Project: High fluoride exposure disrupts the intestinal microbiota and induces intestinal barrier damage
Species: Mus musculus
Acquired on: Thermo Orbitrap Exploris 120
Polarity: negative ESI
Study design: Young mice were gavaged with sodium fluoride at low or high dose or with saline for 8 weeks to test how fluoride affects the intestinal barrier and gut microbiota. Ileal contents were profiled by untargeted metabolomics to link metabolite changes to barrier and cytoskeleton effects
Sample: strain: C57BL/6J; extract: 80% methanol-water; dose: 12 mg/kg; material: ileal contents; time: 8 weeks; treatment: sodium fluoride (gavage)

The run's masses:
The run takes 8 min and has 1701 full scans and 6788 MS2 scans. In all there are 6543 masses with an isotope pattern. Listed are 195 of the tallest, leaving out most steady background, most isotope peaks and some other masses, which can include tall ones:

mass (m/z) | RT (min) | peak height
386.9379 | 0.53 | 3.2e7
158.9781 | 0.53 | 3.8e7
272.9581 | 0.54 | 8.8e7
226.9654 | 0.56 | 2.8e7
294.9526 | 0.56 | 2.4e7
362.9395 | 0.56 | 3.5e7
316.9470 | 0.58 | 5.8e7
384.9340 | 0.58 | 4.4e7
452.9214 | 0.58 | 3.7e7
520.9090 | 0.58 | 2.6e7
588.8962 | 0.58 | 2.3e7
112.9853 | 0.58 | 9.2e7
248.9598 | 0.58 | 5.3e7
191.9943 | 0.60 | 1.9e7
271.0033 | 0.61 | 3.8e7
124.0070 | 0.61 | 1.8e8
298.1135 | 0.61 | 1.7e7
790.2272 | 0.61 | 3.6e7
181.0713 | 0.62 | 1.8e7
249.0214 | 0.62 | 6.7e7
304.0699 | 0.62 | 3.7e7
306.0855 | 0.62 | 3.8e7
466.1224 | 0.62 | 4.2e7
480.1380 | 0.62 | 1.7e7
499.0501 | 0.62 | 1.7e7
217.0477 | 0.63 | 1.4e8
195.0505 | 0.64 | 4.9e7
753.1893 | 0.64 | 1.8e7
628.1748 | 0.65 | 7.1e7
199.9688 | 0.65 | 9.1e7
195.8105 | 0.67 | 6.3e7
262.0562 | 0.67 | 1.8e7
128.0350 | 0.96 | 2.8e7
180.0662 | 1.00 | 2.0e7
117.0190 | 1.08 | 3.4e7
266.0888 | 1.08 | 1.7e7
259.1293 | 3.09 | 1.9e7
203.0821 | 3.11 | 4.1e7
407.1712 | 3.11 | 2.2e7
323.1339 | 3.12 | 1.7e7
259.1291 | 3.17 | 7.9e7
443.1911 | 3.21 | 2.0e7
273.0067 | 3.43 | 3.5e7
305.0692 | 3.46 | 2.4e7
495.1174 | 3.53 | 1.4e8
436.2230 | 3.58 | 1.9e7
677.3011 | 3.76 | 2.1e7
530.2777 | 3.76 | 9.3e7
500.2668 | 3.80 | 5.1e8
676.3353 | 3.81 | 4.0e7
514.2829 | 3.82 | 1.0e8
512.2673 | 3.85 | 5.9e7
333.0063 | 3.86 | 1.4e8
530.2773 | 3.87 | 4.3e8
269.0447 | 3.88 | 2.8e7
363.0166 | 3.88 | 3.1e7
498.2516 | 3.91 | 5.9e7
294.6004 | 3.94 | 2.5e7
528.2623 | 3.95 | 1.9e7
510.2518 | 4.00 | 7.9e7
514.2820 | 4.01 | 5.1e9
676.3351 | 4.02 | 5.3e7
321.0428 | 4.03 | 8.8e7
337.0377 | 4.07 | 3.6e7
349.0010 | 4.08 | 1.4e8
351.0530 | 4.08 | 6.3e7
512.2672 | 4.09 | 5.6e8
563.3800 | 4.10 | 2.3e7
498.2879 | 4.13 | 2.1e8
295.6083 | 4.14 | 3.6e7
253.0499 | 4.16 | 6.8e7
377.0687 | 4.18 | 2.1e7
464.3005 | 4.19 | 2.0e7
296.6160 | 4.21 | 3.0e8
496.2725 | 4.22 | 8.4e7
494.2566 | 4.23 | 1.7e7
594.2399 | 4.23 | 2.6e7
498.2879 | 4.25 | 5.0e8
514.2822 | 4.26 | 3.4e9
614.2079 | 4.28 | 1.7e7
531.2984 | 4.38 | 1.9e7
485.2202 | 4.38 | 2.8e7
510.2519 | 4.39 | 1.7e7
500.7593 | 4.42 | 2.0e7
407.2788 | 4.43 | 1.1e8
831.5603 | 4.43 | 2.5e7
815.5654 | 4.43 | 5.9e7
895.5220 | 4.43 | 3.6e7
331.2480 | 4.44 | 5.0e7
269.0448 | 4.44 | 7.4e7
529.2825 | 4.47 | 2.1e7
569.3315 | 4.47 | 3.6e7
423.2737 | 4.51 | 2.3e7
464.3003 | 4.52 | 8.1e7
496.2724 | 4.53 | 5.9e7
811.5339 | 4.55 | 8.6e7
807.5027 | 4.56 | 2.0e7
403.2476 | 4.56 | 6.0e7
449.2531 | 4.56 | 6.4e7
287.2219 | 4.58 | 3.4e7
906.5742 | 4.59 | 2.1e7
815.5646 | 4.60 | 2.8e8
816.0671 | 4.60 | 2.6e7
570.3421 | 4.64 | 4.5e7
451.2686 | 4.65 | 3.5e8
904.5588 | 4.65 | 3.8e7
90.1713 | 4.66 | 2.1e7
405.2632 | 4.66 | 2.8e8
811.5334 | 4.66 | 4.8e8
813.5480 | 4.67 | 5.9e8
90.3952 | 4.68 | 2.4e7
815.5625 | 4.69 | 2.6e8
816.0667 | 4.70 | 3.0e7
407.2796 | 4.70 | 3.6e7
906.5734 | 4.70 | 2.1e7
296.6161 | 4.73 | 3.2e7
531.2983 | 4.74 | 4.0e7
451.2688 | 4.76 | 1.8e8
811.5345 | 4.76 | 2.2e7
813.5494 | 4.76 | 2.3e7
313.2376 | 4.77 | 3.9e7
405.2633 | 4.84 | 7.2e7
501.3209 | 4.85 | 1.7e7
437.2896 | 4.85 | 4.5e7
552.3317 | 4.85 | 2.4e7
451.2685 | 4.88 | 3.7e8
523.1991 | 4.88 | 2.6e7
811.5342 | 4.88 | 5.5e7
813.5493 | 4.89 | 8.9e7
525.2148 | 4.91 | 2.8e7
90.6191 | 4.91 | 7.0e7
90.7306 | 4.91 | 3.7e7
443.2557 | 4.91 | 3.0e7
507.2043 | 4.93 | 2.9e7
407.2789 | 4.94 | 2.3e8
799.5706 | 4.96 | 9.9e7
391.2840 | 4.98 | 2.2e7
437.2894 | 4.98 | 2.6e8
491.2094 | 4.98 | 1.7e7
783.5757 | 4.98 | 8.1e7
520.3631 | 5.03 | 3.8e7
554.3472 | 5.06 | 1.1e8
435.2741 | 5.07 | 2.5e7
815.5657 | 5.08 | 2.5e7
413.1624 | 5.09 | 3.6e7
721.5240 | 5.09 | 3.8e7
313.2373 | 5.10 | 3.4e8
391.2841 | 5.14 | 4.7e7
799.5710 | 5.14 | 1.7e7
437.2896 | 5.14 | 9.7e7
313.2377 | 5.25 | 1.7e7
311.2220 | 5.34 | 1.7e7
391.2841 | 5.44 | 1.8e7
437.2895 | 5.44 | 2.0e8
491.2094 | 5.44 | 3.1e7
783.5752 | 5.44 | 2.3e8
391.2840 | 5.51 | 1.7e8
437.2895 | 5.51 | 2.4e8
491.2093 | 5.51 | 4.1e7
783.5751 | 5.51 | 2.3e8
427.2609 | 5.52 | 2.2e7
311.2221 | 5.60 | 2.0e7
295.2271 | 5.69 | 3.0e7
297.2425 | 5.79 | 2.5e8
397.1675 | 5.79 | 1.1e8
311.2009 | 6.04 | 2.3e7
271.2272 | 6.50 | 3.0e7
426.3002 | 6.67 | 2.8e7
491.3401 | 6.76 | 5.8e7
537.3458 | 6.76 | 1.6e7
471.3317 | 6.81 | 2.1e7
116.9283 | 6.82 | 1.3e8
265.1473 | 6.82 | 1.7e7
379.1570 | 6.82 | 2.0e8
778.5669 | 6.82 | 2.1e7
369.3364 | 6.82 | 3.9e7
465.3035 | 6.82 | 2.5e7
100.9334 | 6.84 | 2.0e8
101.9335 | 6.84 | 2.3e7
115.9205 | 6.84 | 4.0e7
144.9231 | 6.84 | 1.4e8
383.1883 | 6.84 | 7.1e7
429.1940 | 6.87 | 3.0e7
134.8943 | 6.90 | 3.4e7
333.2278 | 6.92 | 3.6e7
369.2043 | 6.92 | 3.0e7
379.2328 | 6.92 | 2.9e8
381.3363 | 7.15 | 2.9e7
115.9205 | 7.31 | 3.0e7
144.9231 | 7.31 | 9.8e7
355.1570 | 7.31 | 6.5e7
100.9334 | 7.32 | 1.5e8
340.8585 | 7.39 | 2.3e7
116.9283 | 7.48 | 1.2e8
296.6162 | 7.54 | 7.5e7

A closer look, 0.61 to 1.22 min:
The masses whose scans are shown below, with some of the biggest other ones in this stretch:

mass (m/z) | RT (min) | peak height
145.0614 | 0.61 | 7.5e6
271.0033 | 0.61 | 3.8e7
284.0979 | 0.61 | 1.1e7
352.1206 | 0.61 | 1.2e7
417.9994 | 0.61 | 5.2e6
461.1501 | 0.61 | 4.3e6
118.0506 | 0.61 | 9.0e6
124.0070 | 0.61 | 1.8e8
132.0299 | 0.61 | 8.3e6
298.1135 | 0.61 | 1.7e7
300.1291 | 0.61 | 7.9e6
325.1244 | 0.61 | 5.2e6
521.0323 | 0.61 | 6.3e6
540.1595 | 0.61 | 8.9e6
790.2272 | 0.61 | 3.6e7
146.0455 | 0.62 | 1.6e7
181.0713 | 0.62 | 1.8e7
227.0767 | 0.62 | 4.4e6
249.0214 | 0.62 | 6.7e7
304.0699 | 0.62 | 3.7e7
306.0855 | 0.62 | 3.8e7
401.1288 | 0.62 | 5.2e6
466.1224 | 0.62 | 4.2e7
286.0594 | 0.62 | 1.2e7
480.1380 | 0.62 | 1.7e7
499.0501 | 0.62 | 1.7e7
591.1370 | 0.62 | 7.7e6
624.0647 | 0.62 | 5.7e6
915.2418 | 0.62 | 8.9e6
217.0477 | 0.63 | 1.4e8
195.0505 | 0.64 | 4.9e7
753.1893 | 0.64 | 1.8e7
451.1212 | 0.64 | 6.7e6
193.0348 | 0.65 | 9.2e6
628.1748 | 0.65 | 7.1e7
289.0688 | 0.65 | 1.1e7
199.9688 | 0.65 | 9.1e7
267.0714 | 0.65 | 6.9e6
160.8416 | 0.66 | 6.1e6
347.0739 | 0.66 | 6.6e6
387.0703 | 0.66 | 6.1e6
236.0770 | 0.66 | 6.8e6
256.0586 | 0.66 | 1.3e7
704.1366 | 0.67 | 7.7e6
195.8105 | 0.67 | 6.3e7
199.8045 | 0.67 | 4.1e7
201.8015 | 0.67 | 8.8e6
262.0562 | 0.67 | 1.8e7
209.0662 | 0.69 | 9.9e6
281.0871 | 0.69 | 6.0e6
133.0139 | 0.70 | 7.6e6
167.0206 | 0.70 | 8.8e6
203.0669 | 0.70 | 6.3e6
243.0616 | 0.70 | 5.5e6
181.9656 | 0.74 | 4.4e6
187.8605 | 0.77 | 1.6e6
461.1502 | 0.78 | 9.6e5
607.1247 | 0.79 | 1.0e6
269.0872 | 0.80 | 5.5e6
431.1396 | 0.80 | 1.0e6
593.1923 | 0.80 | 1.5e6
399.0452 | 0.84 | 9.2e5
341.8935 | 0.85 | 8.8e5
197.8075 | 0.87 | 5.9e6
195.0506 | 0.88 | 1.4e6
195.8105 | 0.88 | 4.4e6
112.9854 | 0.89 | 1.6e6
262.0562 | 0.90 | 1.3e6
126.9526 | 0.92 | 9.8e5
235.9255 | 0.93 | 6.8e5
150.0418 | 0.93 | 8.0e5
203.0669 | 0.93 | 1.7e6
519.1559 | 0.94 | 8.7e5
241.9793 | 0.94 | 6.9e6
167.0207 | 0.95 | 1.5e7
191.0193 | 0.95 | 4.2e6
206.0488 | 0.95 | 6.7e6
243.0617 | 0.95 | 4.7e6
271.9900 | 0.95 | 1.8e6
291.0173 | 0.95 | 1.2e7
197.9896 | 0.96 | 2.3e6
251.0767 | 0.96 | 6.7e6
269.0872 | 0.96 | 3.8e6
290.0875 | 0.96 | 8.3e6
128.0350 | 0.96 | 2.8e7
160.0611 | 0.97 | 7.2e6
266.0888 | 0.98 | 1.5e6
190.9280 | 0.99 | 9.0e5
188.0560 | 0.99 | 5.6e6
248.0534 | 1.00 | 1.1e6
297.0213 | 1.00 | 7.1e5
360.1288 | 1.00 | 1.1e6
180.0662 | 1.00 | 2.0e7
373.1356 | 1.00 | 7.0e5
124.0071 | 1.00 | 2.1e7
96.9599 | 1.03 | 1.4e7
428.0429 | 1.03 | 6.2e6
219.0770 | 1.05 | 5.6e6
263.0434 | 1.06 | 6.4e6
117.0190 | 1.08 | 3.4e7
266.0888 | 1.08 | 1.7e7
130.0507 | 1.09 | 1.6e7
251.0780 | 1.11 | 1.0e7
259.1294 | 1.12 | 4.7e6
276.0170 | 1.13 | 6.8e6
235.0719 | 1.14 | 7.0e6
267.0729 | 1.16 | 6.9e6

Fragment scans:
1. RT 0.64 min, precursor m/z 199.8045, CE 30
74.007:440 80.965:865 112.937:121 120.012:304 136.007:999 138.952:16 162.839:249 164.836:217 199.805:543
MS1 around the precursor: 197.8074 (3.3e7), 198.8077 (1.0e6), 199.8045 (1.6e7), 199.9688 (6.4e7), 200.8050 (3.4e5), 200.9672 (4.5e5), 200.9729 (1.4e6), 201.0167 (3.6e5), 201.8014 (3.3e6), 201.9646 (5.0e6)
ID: Likely inorganic or metal-containing ion. A better scan would help confirm this. Estimated probability 0.70. The spectrum may be mixed.

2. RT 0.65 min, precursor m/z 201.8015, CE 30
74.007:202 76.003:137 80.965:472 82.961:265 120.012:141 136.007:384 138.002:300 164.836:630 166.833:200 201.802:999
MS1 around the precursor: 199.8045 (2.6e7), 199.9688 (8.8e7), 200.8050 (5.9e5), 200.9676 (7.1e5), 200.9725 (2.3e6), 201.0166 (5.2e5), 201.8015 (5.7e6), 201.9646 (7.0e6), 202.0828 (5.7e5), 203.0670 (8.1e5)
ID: Likely inorganic or metal-containing ion. A better scan would help confirm this. Estimated probability 0.78. The spectrum may be mixed.

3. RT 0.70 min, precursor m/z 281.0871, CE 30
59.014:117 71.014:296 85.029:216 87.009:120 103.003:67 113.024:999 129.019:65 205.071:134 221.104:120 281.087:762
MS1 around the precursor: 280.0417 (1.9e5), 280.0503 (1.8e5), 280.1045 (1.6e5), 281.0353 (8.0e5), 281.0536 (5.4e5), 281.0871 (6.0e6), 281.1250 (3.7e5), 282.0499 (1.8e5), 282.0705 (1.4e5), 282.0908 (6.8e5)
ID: C10H17O9-; most likely C10H18O9 as [M-H]-. No structure assigned. Estimated probability 0.97.
Peak formulas, by exact mass:
59.014 = C2H3O2-
71.014 = C3H3O2-
85.029 = C4H5O2-
87.009 = C3H3O3-
103.003 = C3H3O4-
113.024 = C5H5O3-
129.019 = C5H5O4-
205.071 = C8H13O6- (loss of C2H4O3)
281.087 = C10H17O9- precursor

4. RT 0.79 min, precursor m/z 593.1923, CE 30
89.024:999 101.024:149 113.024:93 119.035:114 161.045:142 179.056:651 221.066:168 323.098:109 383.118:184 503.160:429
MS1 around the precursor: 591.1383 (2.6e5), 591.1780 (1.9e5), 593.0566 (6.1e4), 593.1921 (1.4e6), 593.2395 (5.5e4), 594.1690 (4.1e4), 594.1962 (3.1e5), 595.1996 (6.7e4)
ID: The ion is C21H37O19-. Estimated probability 0.99.
Peak formulas, by exact mass:
89.024 = C3H5O3-
101.024 = C4H5O3-
113.024 = C5H5O3-
119.035 = C4H7O4-
161.045 = C6H9O5-
179.056 = C6H11O6-
221.066 = C8H13O7-
323.098 = C12H19O10-
383.118 = C14H23O12-
503.160 = C18H31O16- (loss of C3H6O3)

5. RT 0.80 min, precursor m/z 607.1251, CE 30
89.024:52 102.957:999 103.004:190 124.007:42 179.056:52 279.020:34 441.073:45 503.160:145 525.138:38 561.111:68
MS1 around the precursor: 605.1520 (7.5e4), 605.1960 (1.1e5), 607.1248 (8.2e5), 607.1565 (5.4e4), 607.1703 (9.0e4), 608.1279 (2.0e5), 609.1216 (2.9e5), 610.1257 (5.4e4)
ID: No confident match or formula.

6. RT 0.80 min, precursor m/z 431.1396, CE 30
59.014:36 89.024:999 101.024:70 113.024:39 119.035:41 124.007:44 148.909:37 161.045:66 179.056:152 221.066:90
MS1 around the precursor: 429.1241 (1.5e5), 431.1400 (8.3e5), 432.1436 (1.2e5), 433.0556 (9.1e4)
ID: Tentative composition C15H27O14-. Estimated probability 0.64.
Peak formulas, by exact mass:
89.024 = C3H5O3-
101.024 = C4H5O3-
119.035 = C4H7O4-
161.045 = C6H9O5-
179.056 = C6H11O6-
221.066 = C8H13O7-

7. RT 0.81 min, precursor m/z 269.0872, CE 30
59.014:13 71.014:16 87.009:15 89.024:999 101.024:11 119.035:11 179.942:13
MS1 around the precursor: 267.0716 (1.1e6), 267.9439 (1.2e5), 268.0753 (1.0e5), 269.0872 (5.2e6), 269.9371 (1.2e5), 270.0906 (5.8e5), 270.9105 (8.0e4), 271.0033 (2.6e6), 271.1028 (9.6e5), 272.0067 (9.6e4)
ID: The ion is C9H17O9-. Estimated probability 0.99.
Peak formulas, by exact mass:
89.024 = C3H5O3-

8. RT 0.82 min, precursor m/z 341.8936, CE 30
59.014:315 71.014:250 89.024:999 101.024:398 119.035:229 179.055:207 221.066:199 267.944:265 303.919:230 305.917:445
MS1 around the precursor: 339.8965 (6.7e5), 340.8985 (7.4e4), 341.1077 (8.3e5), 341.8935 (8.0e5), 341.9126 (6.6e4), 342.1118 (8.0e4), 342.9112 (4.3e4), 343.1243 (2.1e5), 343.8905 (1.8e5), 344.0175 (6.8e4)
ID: Losses from the precursor: HCl to 305.917. The spectrum may be mixed.

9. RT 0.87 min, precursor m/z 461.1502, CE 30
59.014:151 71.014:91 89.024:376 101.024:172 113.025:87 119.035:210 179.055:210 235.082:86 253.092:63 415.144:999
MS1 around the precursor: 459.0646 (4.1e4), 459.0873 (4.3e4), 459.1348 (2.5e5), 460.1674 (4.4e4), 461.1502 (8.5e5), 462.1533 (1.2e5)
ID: The ion is C16H29O15-. Estimated probability 0.99. Class: Glycerolipids.
Peak formulas, by exact mass:
59.014 = C2H3O2-
71.014 = C3H3O2-
89.024 = C3H5O3-
101.024 = C4H5O3-
113.025 = C5H5O3-
119.035 = C4H7O4-
179.055 = C6H11O6-
235.082 = C9H15O7-
253.092 = C9H17O8-
415.144 = C15H27O13- (loss of CH2O2)

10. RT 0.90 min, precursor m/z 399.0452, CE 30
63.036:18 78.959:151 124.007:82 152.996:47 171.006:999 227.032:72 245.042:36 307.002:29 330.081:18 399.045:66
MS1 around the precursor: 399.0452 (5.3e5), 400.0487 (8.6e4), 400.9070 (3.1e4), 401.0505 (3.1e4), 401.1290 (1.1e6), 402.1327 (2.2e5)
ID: [M-H]- of C9H22O13P2; best candidate, uncertain: bis(glycerophospho)glycerol, O=P(O)(OCC(O)CO)OCC(O)COP(=O)(O)OCC(O)CO. Estimated probability 0.64.
Peak formulas, by exact mass:
78.959 = O3P-
152.996 = C3H6O5P-
171.006 = C3H8O6P-
227.032 = C6H12O7P-
399.045 = C9H21O13P2- precursor
Structure candidates for C9H22O13P2 [M-H]-, most likely first:
bis(glycerophospho)glycerol, O=P(O)(OCC(O)CO)OCC(O)COP(=O)(O)OCC(O)CO (0.64)
O=P(O)(OCC(O)CO)OP(=O)(OCC(O)CO)OCC(O)CO (0.03)
not listed (0.33)

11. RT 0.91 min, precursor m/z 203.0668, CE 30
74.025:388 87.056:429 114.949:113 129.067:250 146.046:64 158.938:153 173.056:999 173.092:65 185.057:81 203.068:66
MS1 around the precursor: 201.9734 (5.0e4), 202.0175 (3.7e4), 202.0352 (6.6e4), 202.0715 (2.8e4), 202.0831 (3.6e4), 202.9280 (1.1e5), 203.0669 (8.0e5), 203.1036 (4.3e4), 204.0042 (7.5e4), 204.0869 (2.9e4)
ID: [M-H]- of C7H12N2O5; a weak lead is 2-[[(2S)-2-acetamido-3-hydroxypropanoyl]amino]acetic acid, CC(=O)NC(CO)C(=O)NCC(=O)O or something close to it. Estimated probability 0.52. Class: Carboxylic acids and derivatives.
Peak formulas, by exact mass:
74.025 = C2H4NO2-
87.056 = C3H7N2O-
129.067 = C5H9N2O2- (loss of C2H2O3)
146.046 = C5H8NO4- (loss of C2H3NO)
173.056 = C6H9N2O4- (loss of CH2O)
185.057 = C7H9N2O4- (loss of H2O)
203.068 = C7H11N2O5- precursor

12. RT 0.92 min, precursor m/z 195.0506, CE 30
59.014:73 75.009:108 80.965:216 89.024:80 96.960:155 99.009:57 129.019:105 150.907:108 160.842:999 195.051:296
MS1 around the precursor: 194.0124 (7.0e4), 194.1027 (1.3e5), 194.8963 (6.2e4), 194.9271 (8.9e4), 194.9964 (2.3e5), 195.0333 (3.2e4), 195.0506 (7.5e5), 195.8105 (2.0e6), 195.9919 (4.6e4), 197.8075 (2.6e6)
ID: The ion is C6H11O7-. Much of the strong signal is not assigned to this ion. The spectrum may be mixed.

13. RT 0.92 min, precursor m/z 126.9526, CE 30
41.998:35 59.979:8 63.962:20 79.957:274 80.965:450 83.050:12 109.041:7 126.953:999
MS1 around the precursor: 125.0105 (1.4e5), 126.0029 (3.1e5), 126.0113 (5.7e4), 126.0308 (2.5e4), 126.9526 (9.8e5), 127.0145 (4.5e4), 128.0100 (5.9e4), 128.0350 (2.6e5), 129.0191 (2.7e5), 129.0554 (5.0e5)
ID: CH3O3S2-; most likely CH4O3S2 as [M-H]-. No structure assigned. Estimated probability 0.99.
Peak formulas, by exact mass:
80.965 = HO3S- (loss of CH2S)
126.953 = CH3O3S2- precursor
Structure candidates for CH4O3S2 [M-H]-, most likely first:
sulfanylmethanesulfonic acid, O=S(=O)(O)CS (0.38)
sulfosulfanylmethane, CSS(=O)(=O)O (0.37)
not listed (0.25)

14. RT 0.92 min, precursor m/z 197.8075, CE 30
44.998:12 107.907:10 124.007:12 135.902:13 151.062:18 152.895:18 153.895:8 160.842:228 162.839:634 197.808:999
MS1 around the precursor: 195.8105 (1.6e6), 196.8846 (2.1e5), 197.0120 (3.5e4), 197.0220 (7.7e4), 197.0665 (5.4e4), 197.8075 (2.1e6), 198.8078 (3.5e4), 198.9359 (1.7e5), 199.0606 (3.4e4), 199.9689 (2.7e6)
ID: Likely inorganic or metal-containing ion. Estimated probability 0.80.

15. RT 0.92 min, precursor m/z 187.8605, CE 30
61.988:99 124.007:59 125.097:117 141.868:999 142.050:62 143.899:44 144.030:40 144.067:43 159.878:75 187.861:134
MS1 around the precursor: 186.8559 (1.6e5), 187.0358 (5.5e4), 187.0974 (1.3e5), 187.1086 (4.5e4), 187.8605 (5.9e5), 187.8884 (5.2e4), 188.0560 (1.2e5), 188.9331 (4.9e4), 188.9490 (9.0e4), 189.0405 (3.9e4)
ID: Likely inorganic or metal-containing ion. Estimated probability 0.80.

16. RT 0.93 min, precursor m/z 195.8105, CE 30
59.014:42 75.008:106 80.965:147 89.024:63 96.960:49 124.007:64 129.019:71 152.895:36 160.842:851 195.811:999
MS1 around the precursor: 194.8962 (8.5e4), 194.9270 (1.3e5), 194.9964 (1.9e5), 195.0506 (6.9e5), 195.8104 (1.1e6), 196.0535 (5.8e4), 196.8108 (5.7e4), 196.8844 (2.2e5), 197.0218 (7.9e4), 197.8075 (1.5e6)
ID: Likely inorganic or metal-containing ion. A better scan would help confirm this. Estimated probability 0.76.

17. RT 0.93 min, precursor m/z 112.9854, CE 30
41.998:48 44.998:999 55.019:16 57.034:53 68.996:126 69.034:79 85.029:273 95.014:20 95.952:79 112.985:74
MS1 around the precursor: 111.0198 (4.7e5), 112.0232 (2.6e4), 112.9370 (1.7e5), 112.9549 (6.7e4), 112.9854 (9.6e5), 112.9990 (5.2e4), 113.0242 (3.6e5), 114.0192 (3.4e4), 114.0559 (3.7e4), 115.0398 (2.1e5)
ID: C2F3O2-; most likely C2HF3O2 as [M-H]-. No structure assigned. Much of the strong signal is not assigned to this ion.

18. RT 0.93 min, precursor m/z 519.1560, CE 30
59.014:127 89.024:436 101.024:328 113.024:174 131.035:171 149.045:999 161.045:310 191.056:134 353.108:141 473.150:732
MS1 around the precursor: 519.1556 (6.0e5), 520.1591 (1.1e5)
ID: The ion is C18H31O17-. Estimated probability 1.00. Class: Organooxygen compounds.
Peak formulas, by exact mass:
59.014 = C2H3O2-
89.024 = C3H5O3-
101.024 = C4H5O3-
113.024 = C5H5O3-
131.035 = C5H7O4-
149.045 = C5H9O5-
161.045 = C6H9O5-
191.056 = C7H11O6-
353.108 = C13H21O11-
473.150 = C17H29O15- (loss of CH2O2)

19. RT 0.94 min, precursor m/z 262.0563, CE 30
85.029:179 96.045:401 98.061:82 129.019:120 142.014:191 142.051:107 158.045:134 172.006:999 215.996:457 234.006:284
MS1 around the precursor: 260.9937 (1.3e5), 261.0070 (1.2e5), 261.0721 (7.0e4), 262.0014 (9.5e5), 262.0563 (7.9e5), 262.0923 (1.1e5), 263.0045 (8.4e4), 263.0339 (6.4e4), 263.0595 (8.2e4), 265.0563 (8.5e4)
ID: Tentative composition C9H12NO8-. Much of the strong signal is not assigned to this ion. The spectrum may be mixed.

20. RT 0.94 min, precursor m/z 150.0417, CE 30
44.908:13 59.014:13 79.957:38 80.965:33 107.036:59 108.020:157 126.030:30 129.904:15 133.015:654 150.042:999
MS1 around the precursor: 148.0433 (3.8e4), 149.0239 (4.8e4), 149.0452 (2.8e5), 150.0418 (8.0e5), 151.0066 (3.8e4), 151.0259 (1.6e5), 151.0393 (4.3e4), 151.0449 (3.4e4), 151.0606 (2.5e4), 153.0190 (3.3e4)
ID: The ion is C5H4N5O-. Estimated probability 1.00.
Peak formulas, by exact mass:
107.036 = C4H3N4- (loss of HNCO)
108.020 = C4H2N3O- (loss of CH2N2)
150.042 = C5H4N5O- precursor

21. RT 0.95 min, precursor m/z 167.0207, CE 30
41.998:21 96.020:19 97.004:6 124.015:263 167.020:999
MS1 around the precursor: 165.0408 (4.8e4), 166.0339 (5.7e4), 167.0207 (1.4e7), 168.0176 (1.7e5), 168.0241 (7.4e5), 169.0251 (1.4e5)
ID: Uric acid, O=c1[nH]c(=O)c2[nH]c(O)nc2[nH]1; C5H4N4O3, [M-H]-. No standard was run. Estimated probability 0.95. Class: Imidazopyrimidines.
Peak formulas, by exact mass:
41.998 = CNO- cyanate
96.020 = C3H2N3O- (loss of C2HNO2)
124.015 = C4H2N3O2- (loss of HNCO)
167.020 = C5H3N4O3- precursor
Structure candidates for C5H4N4O3 [M-H]-, most likely first:
Uric acid, O=c1[nH]c(=O)c2[nH]c(O)nc2[nH]1 (0.95)
not listed (0.05)

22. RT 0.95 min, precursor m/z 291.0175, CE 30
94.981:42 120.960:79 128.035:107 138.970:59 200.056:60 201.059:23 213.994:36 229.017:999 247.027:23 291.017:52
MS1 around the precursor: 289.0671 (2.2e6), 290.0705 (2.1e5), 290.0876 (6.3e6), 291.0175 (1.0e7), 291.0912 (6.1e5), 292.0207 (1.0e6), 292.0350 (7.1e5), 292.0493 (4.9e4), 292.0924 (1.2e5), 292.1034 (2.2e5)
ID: C10H11O8S-; most likely C10H12O8S as [M-H]-. No structure assigned. Estimated probability 0.92.
Peak formulas, by exact mass:
94.981 = CH3O3S-
120.960 = C2HO4S-
138.970 = C2H3O5S-
229.017 = C9H9O5S- (loss of CH2O3)
291.017 = C10H11O8S- precursor
Structure candidates for C10H12O8S [M-H]-, most likely first:
COc1cc(C(O)C(C(=O)O)S(=O)(=O)O)ccc1O (in silico) (0.20)
not listed (0.80)

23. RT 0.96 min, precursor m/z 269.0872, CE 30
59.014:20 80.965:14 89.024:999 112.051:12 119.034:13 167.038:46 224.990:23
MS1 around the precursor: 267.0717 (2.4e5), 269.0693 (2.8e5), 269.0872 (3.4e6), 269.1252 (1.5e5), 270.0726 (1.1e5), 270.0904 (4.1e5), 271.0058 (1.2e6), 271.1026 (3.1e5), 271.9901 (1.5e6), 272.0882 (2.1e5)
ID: Tentative composition C9H17O9-. Estimated probability 0.83.
Peak formulas, by exact mass:
89.024 = C3H5O3-

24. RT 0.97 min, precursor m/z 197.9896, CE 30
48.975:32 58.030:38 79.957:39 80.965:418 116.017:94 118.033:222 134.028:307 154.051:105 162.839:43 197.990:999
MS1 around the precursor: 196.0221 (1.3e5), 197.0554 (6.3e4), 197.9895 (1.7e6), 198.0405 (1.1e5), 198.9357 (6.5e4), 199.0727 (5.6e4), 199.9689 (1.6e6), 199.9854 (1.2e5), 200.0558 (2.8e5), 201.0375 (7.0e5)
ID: C4H8NO4S2-; most likely C4H9NO4S2 as [M-H]-. No structure assigned. Estimated probability 1.00. Class: Carboxylic acids and derivatives.
Peak formulas, by exact mass:
48.975 = HOS-
58.030 = C2H4NO-
80.965 = HO3S-
116.017 = C4H6NOS- (loss of H2O3S)
118.033 = C4H8NOS- (loss of SO3)
134.028 = C4H8NO2S- (loss of O2S)
197.990 = C4H8NO4S2- precursor
Structure candidates for C4H9NO4S2 [M-H]-, most likely first:
1-oxo-1-(2-sulfosulfanylethylamino)ethane, CC(=O)NCCSS(=O)(=O)O (in silico) (0.20)
not listed (0.80)

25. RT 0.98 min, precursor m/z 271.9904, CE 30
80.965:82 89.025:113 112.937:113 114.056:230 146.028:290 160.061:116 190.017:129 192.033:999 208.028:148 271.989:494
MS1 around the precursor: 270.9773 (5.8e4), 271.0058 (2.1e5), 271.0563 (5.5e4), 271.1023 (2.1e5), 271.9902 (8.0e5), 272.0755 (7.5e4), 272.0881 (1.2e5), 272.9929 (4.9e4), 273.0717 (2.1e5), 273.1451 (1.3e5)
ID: C6H10NO7S2-; most likely C6H11NO7S2 as [M-H]-. No structure assigned. Estimated probability 0.98. Class: Carboxylic acids and derivatives.
Peak formulas, by exact mass:
80.965 = HO3S-
89.025 = C3H5O3-
112.937 = HO3S2-
114.056 = C5H8NO2-
146.028 = C5H8NO2S-
160.061 = C6H10NO4-
190.017 = C6H8NO4S- (loss of H2O3S)
192.033 = C6H10NO4S- (loss of SO3)
208.028 = C6H10NO5S- (loss of O2S)
271.989 = C6H10NO7S2- precursor
Structure candidates for C6H11NO7S2 [M-H]-, most likely first:
CC(O)C(=O)NC(CSS(=O)(=O)O)C(=O)O (in silico) (0.16)
CC(NC(CSS(=O)(=O)O)C(=O)O)C(=O)O (in silico) (0.04)
not listed (0.80)

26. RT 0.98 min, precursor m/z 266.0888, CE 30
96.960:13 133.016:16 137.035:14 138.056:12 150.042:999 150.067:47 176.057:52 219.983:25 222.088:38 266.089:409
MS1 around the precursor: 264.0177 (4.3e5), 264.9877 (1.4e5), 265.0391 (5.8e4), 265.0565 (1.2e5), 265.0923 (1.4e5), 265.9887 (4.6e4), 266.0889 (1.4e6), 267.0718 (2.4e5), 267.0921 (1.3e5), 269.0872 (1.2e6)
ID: [M-H]- of C10H13N5O4, probably 2'-Deoxyguanosine, N=c1nc(O)c2ncn(C3CC(O)C(CO)O3)c2[nH]1. Estimated probability 0.80. Class: Purine nucleosides.
Peak formulas, by exact mass:
150.042 = C5H4N5O- (piece *n1cnc2c(O)nc(=N)[nH]c21)
150.067 = C7H8N3O-
176.057 = C7H6N5O- (loss of C3H6O3)
266.089 = C10H12N5O4- precursor
Structure candidates for C10H13N5O4 [M-H]-, most likely first:
2'-Deoxyguanosine, N=c1nc(O)c2ncn(C3CC(O)C(CO)O3)c2[nH]1 (0.80)
not listed (0.20)

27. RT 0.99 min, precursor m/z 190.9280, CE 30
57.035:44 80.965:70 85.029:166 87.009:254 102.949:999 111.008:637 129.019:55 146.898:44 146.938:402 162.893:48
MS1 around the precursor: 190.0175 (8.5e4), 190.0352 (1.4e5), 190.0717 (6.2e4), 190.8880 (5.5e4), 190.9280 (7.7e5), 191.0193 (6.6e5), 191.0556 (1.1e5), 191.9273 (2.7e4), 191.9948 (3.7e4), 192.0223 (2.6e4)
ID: Likely inorganic or metal-containing ion. Estimated probability 0.80. The spectrum may be mixed.

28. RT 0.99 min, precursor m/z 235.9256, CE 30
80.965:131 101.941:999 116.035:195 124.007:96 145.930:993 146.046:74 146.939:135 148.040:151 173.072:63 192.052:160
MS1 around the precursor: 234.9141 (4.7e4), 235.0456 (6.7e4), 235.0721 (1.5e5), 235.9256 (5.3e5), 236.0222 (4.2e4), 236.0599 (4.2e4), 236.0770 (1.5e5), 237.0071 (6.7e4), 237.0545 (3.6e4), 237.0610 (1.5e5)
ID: Likely inorganic or metal-containing ion. A better scan would help confirm this. Estimated probability 0.78.

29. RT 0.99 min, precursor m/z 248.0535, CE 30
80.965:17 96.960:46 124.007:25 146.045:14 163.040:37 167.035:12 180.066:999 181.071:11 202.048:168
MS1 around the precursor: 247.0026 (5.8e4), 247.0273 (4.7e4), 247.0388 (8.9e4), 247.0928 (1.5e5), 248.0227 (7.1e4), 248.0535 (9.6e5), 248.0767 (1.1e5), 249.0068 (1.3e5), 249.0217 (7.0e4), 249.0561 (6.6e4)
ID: The ion is C10H11NNaO5-. Estimated probability 0.93. Class: Carboxylic acids and derivatives. Another ion of the same compound would help confirm this.
Peak formulas, by exact mass:
180.066 = C9H10NO3- (loss of CHNaO2)
202.048 = C9H9NNaO3- (loss of CH2O2)

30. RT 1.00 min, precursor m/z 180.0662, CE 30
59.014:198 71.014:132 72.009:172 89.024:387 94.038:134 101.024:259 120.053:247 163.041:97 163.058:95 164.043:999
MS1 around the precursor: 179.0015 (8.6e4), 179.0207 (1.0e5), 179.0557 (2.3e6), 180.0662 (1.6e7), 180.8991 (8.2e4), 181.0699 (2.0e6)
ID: C9H10NO3-; most likely C9H11NO3 as [M-H]-. No structure assigned. Much of the strong signal is not assigned to this ion.

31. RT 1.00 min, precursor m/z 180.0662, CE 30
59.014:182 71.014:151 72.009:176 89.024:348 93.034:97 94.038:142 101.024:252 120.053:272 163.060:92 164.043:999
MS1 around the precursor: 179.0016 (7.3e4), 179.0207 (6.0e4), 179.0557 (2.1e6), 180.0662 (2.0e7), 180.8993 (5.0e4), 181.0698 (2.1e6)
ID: C9H10NO3-; most likely C9H11NO3 as [M-H]-. No structure assigned. Much of the strong signal is not assigned to this ion.

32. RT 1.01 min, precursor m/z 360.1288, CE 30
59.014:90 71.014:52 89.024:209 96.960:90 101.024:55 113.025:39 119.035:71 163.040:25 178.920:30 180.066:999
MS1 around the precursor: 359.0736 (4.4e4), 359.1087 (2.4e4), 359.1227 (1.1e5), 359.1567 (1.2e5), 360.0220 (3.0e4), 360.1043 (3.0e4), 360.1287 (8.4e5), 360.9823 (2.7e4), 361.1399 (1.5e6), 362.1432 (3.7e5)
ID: The ion is best explained as C15H22NO9-.
Peak formulas, by exact mass:
59.014 = C2H3O2-
71.014 = C3H3O2-
89.024 = C3H5O3-
101.024 = C4H5O3-
119.035 = C4H7O4-
180.066 = C9H10NO3-

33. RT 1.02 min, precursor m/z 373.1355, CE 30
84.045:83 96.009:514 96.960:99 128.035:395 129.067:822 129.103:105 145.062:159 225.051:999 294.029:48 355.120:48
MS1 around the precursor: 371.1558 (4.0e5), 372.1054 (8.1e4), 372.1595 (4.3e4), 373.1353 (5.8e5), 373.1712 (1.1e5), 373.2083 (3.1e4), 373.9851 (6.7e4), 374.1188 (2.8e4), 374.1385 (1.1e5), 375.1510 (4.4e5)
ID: C14H21N4O8-; most likely C14H22N4O8 as [M-H]-. No structure assigned. Estimated probability 0.99.
Peak formulas, by exact mass:
84.045 = C4H6NO-
96.009 = C4H2NO2-
128.035 = C5H6NO3-
129.067 = C5H9N2O2-
129.103 = C6H13N2O-
145.062 = C5H9N2O3-
225.051 = C9H9N2O5-
Structure candidates for C14H22N4O8 [M-H]-, most likely first:
CC(=O)NC(C)C(=O)NC(CC(=O)O)C(=O)NC(CCC(N)=O)C(=O)O (in silico) (0.16)
NC(=O)CCC(NC(=O)C(CC(=O)O)NC(=O)C1CC(O)CN1)C(=O)O (in silico) (0.04)
not listed (0.80)

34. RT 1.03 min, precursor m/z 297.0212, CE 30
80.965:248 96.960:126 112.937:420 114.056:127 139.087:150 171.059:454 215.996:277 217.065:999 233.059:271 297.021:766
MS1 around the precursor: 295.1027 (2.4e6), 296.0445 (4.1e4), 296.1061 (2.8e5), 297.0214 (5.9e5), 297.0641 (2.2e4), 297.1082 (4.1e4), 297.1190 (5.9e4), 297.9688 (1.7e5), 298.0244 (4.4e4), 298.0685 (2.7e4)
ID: C8H13N2O6S2-; most likely C8H14N2O6S2 as [M-H]-. No structure assigned. Estimated probability 1.00. Class: Carboxylic acids and derivatives.
Peak formulas, by exact mass:
80.965 = HO3S-
96.960 = HO4S-
112.937 = HO3S2-
114.056 = C5H8NO2-
139.087 = C7H11N2O-
171.059 = C7H11N2OS-
215.996 = C7H6NO5S-
217.065 = C8H13N2O3S- (loss of SO3)
233.059 = C8H13N2O4S- (loss of O2S)
297.021 = C8H13N2O6S2- precursor
Structure candidates for C8H14N2O6S2 [M-H]-, most likely first:
NC(CSS(=O)(=O)O)C(=O)N1CCCC1C(=O)O (in silico) (0.22)
not listed (0.78)

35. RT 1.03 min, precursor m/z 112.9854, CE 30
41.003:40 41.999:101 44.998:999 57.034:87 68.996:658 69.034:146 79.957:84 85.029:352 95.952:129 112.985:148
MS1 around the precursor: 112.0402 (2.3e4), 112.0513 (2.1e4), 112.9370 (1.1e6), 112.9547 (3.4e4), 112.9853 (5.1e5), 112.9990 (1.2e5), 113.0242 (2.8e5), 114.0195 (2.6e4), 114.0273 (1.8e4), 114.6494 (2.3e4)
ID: C2F3O2-; most likely C2HF3O2 as [M-H]-. No structure assigned. The spectrum may be mixed.

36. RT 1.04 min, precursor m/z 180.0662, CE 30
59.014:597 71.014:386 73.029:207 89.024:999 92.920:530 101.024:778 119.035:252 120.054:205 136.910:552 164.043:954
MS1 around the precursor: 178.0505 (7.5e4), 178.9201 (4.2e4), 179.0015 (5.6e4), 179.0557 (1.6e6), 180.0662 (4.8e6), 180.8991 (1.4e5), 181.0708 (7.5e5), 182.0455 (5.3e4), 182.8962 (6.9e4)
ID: C9H10NO3-; most likely C9H11NO3 as [M-H]-. No structure assigned. Estimated probability 0.74.
Peak formulas, by exact mass:
59.014 = C2H3O2-
71.014 = C3H3O2-
73.029 = C3H5O2-
89.024 = C3H5O3- (loss of C6H5N)
101.024 = C4H5O3- (loss of C5H5N)
Structure candidates for C9H11NO3 [M-H]-, most likely first:
Tyrosine, NC(Cc1ccc(O)cc1)C(=O)O (0.41)
not listed (0.59)

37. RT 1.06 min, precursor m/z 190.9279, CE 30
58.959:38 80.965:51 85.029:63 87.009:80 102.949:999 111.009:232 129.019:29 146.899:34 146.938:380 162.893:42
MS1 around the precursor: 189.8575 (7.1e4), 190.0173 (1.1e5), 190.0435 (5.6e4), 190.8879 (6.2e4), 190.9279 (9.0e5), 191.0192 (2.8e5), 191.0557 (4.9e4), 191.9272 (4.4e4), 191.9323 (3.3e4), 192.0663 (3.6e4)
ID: Likely inorganic or metal-containing ion. Estimated probability 0.80.

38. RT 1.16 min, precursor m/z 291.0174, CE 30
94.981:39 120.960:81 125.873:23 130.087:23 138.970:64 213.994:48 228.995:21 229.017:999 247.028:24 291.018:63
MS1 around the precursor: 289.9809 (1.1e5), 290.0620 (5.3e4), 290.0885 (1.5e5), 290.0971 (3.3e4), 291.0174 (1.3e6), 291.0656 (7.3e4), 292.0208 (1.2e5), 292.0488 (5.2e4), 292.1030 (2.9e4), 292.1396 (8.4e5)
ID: C10H11O8S-; most likely C10H12O8S as [M-H]-. No structure assigned. Estimated probability 0.92.
Peak formulas, by exact mass:
120.960 = C2HO4S-
138.970 = C2H3O5S-
229.017 = C9H9O5S- (loss of CH2O3)
291.018 = C10H11O8S- precursor
Structure candidates for C10H12O8S [M-H]-, most likely first:
COc1cc(C(O)C(C(=O)O)S(=O)(=O)O)ccc1O (in silico) (0.20)
not listed (0.80)

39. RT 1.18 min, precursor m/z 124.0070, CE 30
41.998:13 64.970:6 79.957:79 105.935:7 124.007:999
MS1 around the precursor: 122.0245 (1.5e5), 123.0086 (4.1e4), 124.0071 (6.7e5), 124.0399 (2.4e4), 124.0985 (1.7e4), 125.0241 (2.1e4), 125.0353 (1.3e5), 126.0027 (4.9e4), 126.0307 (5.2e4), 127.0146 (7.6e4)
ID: Taurine, NCCS(=O)(=O)O; C2H7NO3S, [M-H]-. No standard was run. Estimated probability 0.94.
Peak formulas, by exact mass:
41.998 = CNO-
64.970 = HO2S- (loss of C2H5NO)
124.007 = C2H6NO3S- precursor
Structure candidates for C2H7NO3S [M-H]-, most likely first:
Taurine, NCCS(=O)(=O)O (0.94)
not listed (0.06)

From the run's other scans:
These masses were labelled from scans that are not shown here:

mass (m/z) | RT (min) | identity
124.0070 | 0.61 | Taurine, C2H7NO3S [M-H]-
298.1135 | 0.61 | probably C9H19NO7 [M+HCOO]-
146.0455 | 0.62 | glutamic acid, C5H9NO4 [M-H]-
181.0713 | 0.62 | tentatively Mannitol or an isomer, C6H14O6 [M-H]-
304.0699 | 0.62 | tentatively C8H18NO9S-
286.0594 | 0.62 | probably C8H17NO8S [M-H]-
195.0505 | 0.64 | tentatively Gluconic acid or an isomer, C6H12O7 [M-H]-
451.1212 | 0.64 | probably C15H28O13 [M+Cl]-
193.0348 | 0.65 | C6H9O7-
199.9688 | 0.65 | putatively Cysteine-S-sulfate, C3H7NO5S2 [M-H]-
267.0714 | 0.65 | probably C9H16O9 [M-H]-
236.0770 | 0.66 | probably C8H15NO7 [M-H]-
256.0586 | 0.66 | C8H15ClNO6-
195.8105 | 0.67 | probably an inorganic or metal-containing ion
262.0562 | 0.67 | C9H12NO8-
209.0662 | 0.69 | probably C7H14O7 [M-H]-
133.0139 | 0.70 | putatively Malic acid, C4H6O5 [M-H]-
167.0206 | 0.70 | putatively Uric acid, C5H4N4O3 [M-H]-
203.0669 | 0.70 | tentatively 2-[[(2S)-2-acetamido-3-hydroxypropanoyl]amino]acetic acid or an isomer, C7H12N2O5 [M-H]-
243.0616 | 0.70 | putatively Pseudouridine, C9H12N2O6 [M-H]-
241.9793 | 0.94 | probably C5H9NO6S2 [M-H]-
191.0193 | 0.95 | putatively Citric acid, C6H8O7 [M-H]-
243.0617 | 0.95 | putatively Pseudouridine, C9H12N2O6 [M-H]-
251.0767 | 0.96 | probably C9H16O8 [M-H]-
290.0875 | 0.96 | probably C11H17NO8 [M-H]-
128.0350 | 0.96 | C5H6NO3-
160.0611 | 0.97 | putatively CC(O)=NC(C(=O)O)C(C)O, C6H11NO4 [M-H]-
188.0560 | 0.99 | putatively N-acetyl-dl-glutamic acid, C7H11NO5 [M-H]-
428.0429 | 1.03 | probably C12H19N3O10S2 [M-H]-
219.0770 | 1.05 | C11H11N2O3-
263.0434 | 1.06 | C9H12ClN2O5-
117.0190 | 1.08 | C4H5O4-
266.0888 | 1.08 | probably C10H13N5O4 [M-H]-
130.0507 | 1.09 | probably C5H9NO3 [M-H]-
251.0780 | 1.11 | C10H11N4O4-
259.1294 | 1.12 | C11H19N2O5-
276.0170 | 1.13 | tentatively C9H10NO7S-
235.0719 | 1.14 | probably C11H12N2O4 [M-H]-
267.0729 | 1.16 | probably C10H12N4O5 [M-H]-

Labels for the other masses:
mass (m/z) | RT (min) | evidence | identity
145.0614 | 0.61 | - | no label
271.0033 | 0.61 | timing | probably [2M+Na-2H]- of the molecule that gives 124.0070 (Taurine)
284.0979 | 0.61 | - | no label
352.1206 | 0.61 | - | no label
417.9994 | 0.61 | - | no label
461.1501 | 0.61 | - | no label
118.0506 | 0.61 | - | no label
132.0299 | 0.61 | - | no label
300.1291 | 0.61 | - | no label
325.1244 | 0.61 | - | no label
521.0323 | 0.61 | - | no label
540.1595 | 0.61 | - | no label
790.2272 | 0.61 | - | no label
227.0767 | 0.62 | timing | probably [M+HCOO]- of the molecule that gives 181.0713 (tentatively Mannitol or an isomer)
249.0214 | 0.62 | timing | probably [2M-H]- of the molecule that gives 124.0070 (Taurine)
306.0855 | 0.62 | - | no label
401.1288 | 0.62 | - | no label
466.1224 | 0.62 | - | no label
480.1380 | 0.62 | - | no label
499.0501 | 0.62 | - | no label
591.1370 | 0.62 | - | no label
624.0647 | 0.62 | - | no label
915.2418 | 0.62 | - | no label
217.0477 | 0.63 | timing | probably [M+Cl]- of the molecule that gives 181.0713 (tentatively Mannitol or an isomer)
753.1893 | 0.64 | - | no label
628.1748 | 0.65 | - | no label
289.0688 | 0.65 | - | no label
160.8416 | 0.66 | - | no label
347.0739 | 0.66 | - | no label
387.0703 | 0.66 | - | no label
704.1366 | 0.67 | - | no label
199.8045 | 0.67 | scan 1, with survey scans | probably an isotope peak of 197.8075
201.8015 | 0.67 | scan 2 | probably an inorganic or metal-containing ion
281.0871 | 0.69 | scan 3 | probably C10H18O9 [M-H]-
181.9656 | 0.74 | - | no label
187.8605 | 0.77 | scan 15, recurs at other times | probably an inorganic or metal-containing ion (perhaps background, or a peak's tail)
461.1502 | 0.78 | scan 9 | C16H29O15-
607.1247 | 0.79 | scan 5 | no label
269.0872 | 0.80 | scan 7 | C9H17O9-
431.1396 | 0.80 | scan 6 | tentatively C15H27O14-
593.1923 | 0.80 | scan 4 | C21H37O19-
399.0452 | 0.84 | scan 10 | tentatively bis(glycerophospho)glycerol, C9H22O13P2 [M-H]-
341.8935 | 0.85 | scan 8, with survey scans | probably an isotope peak of 339.8965
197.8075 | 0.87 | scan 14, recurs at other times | probably an inorganic or metal-containing ion (perhaps background, or a peak's tail)
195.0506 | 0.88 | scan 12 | probably C6H11O7- (the spectrum may be mixed)
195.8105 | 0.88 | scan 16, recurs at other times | probably an inorganic or metal-containing ion (perhaps background, or a peak's tail)
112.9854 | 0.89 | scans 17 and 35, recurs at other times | probably C2HF3O2 [M-H]- (the spectrum may be mixed) (perhaps background, or a peak's tail)
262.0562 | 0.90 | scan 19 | tentatively C9H12NO8- (the spectrum may be mixed)
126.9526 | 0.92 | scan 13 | probably CH4O3S2 [M-H]-
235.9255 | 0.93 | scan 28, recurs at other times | probably an inorganic or metal-containing ion (perhaps background, or a peak's tail)
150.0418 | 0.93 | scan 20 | C5H4N5O-
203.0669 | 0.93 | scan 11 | tentatively 2-[[(2S)-2-acetamido-3-hydroxypropanoyl]amino]acetic acid or an isomer, C7H12N2O5 [M-H]-
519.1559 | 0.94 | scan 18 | C18H31O17-
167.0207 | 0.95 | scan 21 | Uric acid, C5H4N4O3 [M-H]-
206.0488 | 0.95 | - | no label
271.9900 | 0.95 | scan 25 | probably C6H11NO7S2 [M-H]-
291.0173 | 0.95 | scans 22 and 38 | probably C10H12O8S [M-H]-
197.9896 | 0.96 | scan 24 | probably C4H9NO4S2 [M-H]-
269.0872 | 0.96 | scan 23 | tentatively C9H17O9-
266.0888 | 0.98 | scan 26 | likely 2'-Deoxyguanosine, C10H13N5O4 [M-H]-
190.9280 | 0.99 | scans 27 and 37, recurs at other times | probably an inorganic or metal-containing ion (perhaps background, or a peak's tail)
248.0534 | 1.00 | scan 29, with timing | probably [M-H+HCOONa]- of the molecule that gives 180.0662 (C9H11NO3)
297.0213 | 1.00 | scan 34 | probably C8H14N2O6S2 [M-H]-
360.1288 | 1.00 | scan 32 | C15H22NO9-
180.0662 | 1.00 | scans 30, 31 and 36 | probably C9H11NO3 [M-H]- (the spectrum may be mixed)
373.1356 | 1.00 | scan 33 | probably C14H22N4O8 [M-H]-
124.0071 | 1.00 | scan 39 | Taurine, C2H7NO3S [M-H]-
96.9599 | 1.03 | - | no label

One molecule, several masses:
- At 0.61 min, 3 masses probably come from one molecule, Taurine (C2H7NO3S): 124.0070 [M-H]-, 249.0214 [2M-H]- and 271.0033 [2M+Na-2H]-.
- At 0.62 min, 3 masses probably come from one molecule, tentatively Mannitol or an isomer (C6H14O6): 181.0713 [M-H]-, 227.0767 [M+HCOO]- and 217.0477 [M+Cl]-.
- At 1.00 min, 2 masses probably come from one molecule, C9H11NO3: 180.0662 [M-H]- and 248.0534 [M-H+HCOONa]-.